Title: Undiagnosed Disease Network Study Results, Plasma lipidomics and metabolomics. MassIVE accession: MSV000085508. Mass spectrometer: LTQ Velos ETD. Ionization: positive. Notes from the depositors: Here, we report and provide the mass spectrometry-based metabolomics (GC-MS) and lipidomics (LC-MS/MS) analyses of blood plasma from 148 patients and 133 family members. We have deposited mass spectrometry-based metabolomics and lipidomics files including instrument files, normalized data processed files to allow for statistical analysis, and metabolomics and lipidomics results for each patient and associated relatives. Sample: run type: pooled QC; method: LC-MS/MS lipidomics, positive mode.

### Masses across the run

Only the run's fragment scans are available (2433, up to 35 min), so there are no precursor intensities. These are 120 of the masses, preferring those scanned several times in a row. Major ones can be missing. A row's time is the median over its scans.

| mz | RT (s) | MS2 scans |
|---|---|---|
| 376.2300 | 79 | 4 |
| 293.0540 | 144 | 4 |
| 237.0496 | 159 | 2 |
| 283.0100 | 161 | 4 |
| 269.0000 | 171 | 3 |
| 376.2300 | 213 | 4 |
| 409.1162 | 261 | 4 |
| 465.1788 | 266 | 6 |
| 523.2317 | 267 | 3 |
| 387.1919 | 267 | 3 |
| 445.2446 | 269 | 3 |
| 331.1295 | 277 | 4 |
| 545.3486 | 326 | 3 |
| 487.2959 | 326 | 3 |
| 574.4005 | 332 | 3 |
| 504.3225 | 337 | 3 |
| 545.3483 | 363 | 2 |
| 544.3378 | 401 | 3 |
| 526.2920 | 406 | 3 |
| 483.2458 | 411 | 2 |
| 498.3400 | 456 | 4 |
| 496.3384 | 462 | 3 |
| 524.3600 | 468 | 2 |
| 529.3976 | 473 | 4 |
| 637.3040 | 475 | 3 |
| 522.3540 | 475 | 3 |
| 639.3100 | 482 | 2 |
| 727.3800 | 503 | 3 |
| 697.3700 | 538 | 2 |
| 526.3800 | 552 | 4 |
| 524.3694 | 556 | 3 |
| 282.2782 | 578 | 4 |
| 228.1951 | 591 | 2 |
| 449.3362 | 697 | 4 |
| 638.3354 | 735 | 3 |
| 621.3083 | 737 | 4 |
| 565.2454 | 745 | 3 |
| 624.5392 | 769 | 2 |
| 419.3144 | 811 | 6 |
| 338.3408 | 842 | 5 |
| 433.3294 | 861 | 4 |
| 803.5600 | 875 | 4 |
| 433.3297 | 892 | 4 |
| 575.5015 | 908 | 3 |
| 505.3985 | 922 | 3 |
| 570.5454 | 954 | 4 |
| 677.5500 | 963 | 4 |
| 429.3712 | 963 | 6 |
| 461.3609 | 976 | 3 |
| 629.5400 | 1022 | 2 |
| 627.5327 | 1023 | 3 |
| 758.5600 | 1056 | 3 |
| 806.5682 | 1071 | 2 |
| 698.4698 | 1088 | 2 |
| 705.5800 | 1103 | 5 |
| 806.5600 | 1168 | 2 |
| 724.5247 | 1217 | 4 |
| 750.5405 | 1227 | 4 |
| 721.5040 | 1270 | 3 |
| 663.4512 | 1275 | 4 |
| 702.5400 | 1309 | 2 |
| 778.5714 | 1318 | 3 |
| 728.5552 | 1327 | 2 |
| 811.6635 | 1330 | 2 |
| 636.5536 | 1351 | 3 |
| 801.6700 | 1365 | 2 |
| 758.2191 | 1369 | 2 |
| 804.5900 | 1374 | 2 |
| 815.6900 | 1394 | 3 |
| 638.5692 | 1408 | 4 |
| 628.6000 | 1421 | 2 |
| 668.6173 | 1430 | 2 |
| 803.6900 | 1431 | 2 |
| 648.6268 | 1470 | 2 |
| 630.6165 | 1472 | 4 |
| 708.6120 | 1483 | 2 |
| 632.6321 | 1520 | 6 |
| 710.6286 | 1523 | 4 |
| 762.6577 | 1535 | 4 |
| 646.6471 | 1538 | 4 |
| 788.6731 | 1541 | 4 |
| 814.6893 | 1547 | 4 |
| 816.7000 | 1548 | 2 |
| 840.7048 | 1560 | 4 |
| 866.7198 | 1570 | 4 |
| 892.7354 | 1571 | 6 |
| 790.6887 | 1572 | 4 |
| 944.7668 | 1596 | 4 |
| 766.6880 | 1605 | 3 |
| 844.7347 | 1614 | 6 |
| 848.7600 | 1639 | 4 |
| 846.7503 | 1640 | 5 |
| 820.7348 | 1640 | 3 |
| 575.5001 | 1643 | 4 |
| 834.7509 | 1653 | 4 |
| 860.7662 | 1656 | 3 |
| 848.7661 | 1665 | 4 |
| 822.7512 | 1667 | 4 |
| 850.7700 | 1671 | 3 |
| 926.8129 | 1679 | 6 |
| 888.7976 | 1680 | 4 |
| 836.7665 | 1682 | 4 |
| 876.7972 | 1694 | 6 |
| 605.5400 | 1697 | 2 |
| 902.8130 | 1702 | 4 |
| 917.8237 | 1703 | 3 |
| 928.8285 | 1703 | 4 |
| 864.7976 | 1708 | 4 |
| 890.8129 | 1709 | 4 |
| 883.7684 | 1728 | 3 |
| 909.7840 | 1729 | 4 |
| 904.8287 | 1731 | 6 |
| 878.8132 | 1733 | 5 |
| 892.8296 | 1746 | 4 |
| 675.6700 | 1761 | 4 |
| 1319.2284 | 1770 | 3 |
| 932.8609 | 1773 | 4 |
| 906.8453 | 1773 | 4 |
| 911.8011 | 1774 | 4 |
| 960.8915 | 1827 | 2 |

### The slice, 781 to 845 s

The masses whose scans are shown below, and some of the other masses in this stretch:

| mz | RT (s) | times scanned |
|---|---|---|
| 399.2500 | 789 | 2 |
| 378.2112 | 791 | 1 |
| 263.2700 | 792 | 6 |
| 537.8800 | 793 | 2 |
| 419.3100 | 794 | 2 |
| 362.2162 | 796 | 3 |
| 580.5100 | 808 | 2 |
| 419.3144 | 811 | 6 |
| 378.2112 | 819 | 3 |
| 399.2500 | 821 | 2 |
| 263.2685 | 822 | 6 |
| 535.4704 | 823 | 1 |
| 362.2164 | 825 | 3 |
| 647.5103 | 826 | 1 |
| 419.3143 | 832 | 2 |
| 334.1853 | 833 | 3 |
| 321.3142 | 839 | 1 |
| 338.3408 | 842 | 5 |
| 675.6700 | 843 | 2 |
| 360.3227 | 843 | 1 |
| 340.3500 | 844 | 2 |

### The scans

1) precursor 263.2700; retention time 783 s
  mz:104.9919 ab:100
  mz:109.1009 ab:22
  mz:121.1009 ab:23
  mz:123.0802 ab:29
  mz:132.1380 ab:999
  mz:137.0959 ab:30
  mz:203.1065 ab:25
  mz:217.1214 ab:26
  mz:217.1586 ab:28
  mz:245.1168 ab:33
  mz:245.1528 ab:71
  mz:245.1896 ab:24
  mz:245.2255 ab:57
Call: Ion formula probably C14H35N2O2+.
Annotated peaks:
132.1380: C7H18NO+

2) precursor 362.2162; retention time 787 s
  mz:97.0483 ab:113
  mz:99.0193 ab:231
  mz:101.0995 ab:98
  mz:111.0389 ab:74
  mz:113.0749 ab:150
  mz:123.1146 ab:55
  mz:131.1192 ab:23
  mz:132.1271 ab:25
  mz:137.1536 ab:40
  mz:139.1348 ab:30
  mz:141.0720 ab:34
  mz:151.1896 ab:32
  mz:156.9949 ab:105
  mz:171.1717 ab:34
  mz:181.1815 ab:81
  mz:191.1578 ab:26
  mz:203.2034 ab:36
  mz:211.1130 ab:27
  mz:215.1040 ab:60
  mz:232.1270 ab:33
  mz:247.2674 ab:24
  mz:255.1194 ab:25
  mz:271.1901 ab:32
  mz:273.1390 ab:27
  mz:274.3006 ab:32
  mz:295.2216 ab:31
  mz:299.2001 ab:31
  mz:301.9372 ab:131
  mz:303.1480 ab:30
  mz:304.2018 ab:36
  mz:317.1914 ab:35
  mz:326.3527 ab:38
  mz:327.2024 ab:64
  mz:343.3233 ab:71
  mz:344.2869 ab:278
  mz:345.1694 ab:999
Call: Composition C17H32NO7+; not identified further. A better scan would help confirm this.

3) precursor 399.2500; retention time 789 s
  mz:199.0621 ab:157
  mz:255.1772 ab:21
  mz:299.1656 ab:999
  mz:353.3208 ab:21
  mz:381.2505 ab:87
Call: Composition C18H40O7P+; not identified further. A better scan would help confirm this. Much of the strong signal is not assigned to this ion.

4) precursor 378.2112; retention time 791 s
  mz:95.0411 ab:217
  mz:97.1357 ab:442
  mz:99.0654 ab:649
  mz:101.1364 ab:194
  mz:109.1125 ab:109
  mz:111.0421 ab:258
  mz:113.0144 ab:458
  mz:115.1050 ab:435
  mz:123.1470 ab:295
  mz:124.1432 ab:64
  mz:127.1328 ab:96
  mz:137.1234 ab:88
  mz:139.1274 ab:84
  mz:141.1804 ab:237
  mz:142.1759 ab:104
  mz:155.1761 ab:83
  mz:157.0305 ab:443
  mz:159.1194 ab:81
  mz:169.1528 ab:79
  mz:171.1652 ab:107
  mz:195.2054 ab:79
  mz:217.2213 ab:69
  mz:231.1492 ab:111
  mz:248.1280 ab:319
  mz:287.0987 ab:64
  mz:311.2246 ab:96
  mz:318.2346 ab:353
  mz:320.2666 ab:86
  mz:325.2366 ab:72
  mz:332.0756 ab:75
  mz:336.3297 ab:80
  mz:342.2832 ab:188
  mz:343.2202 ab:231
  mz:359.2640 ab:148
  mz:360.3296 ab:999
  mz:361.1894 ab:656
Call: Ion formula probably C17H32NO8+. A better scan would help confirm this.

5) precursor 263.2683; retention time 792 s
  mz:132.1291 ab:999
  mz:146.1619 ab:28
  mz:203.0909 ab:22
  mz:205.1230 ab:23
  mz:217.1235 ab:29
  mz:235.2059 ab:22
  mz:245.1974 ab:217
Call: Ion formula probably C14H35N2O2+. A better scan would help confirm this. Much of the strong signal is not assigned to this ion.

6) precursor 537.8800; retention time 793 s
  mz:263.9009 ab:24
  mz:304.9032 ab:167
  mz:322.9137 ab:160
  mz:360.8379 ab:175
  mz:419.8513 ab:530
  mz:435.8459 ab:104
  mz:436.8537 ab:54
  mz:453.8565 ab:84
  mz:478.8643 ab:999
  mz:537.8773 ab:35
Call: Reads as inorganic or metal-containing ion.

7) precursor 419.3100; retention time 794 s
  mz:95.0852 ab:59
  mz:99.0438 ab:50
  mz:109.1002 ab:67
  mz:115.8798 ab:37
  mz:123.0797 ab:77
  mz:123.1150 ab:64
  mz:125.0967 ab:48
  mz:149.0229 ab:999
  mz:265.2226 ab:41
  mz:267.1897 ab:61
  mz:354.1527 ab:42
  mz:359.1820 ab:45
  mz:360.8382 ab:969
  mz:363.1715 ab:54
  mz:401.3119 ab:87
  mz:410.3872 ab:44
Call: By mass alone: 99.0438 C5H7O2+, 95.0852 C7H11+.

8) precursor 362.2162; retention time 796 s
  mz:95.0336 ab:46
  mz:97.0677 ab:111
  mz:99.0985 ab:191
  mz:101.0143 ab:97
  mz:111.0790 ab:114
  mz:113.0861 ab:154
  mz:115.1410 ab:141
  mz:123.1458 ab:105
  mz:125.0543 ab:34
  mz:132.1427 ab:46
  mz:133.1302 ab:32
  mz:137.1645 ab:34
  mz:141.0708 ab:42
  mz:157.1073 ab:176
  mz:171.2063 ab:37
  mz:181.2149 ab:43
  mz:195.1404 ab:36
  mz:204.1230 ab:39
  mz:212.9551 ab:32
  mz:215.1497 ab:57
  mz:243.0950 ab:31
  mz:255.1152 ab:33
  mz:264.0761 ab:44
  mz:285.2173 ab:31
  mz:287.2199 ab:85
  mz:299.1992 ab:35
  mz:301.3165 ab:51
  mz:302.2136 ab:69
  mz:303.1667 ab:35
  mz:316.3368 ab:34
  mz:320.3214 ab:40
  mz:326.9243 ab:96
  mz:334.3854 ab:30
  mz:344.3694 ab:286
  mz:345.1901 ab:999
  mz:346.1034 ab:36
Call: Composition C17H32NO7+; not identified further. A better scan would help confirm this.

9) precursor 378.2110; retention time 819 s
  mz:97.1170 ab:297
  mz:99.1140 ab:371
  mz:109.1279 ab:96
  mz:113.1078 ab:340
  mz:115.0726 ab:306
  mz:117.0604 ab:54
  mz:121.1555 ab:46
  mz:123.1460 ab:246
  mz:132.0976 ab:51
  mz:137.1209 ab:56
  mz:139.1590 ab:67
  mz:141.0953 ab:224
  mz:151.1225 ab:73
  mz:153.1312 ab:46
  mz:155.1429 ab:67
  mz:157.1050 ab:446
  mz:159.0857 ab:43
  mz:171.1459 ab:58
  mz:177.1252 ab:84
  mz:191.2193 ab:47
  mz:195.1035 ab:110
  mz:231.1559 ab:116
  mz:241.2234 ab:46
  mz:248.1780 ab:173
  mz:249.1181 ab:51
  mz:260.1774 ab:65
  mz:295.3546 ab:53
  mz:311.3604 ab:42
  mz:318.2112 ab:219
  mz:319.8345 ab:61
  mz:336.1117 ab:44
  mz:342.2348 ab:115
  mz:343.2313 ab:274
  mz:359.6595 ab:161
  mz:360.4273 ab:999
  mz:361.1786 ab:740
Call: Ion formula probably C17H32NO8+. A better scan would help confirm this. Much of the strong signal is not assigned to this ion.

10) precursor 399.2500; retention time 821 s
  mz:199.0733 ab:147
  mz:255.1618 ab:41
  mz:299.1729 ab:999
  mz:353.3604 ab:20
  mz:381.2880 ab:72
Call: Composition C18H40O7P+; not identified further. A better scan would help confirm this. Much of the strong signal is not assigned to this ion.

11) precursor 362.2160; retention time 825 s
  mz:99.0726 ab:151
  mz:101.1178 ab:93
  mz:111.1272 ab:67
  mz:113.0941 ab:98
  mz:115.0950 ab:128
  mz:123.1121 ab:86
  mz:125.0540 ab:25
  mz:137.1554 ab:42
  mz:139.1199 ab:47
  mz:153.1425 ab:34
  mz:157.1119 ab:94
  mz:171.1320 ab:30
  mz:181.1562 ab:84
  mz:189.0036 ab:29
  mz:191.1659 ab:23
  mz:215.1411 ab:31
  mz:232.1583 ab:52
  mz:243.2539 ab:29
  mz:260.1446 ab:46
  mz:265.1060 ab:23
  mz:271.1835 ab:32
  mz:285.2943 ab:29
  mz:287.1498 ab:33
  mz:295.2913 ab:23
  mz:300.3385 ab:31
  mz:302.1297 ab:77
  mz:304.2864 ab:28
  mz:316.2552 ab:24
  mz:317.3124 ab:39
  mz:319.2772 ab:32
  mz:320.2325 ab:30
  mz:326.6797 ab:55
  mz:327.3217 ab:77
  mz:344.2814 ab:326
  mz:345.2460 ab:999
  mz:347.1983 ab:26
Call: Composition C17H32NO7+; not identified further. A better scan would help confirm this.

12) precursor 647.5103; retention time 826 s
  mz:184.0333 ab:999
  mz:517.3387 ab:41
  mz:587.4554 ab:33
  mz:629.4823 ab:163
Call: Ion formula probably C35H72N2O6P+. A better scan would help confirm this. Much of the strong signal is not assigned to this ion.

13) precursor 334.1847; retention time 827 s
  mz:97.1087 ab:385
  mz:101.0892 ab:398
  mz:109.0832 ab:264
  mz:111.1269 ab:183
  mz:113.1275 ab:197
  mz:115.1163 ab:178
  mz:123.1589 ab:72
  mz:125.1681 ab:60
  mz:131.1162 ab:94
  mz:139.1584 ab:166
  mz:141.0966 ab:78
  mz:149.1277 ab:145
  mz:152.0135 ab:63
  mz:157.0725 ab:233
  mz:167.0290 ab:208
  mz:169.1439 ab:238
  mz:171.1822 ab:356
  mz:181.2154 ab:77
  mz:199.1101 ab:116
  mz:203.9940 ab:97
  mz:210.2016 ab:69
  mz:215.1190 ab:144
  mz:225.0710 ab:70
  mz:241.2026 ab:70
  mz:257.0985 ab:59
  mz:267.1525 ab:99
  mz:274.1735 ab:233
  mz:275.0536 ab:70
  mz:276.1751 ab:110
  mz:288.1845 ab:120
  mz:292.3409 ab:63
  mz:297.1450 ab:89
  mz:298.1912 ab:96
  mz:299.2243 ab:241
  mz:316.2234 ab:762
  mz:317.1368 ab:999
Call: By mass alone: 169.1439 C8H17N4+, 149.1277 C6H17N2O2+.

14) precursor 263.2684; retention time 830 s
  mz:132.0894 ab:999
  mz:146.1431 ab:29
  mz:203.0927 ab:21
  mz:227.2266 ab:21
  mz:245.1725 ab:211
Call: Ion formula probably C14H35N2O2+. A better scan would help confirm this.

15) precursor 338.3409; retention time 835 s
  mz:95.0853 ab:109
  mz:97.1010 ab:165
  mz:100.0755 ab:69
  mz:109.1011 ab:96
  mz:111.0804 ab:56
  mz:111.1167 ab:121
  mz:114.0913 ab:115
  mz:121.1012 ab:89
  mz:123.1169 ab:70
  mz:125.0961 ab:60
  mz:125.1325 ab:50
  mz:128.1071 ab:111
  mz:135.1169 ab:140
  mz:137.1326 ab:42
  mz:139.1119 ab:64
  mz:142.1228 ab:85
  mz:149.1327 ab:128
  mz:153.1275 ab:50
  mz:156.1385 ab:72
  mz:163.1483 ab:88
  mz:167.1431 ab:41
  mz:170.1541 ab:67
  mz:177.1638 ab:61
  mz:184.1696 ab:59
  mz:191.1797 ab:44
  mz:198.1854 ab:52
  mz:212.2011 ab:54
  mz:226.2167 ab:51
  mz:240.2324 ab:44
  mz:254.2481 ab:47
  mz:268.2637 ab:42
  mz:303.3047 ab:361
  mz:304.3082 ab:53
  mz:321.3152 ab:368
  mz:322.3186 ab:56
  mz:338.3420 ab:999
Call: C22H43NO, seen as [M+H]+: FA 22:1 amide.
Annotated peaks:
97.1010: C7H13+
109.1011: C8H13+
111.1167: C8H15+
114.0913: C6H12NO+
121.1012: C9H13+
123.1169: C9H15+
125.1325: C9H17+
128.1071: C7H14NO+
135.1169: C10H15+
137.1326: C10H17+
139.1119: C9H15O+
142.1228: C8H16NO+
149.1327: C11H17+
153.1275: C10H17O+
156.1385: C9H18NO+
163.1483: C12H19+
167.1431: C11H19O+
170.1541: C10H20NO+
177.1638: C13H21+
184.1696: C11H22NO+
198.1854: C12H24NO+
212.2011: C13H26NO+
226.2167: C14H28NO+
240.2324: C15H30NO+ loss of C7H14
254.2481: C16H32NO+ loss of C6H12
268.2637: C17H34NO+ loss of C5H10
303.3047: C22H39+ loss of H2O + NH3
321.3152: C22H41O+ loss of NH3
338.3420: C22H44NO+ precursor

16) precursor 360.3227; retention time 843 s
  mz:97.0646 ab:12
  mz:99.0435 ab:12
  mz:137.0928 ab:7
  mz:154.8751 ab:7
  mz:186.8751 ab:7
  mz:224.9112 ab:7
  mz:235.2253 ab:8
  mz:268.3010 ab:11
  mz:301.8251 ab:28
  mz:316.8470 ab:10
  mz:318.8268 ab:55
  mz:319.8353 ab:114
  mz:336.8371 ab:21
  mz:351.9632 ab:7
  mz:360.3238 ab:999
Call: Elutes with scan 15, and the two masses fit one molecule, C22H43NO, as [M+H]+ there and [M+Na]+ here. So this ion is probably C22H43NNaO+.

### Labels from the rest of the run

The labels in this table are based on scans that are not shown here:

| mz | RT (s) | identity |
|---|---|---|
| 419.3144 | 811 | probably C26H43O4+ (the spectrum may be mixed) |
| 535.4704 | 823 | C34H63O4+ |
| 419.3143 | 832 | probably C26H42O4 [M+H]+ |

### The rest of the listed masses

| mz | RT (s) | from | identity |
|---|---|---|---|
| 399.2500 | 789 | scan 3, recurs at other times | probably C18H40O7P+ (the spectrum may be mixed) (perhaps background, or a peak's tail) |
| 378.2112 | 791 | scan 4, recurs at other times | tentatively C17H32NO8+ (perhaps background, or a peak's tail) |
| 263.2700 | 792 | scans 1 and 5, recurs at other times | tentatively C14H35N2O2+ (perhaps background, or a peak's tail) |
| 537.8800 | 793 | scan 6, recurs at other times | probably an inorganic or metal-containing ion (perhaps background, or a peak's tail) |
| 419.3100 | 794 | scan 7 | unlabelled |
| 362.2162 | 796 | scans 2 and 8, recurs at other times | probably C17H32NO7+ (perhaps background, or a peak's tail) |
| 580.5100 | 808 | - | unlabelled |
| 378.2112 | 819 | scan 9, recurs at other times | tentatively C17H32NO8+ (the spectrum may be mixed) (perhaps background, or a peak's tail) |
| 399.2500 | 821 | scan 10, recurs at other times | probably C18H40O7P+ (the spectrum may be mixed) (perhaps background, or a peak's tail) |
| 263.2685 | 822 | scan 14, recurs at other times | tentatively C14H35N2O2+ (perhaps background, or a peak's tail) |
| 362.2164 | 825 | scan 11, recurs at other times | probably C17H32NO7+ (perhaps background, or a peak's tail) |
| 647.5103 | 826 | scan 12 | tentatively C35H72N2O6P+ (the spectrum may be mixed) |
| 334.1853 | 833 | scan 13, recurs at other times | unlabelled (perhaps background, or a peak's tail) |
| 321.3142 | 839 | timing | probably [M+H-NH3]+ of the molecule that gives 338.3408 (putatively FA 22:1 amide), usually a lab contaminant |
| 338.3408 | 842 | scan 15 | putatively FA 22:1 amide, C22H43NO [M+H]+, usually a lab contaminant |
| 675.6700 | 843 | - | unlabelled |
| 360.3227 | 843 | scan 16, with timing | probably [M+Na]+ of the molecule that gives 338.3408 (putatively FA 22:1 amide), usually a lab contaminant |
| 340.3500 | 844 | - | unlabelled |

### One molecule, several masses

- At 842 s, 3 masses probably come from one molecule, putatively FA 22:1 amide (C22H43NO), usually a lab contaminant: 338.3408 [M+H]+, 360.3227 [M+Na]+ and 321.3142 [M+H-NH3]+.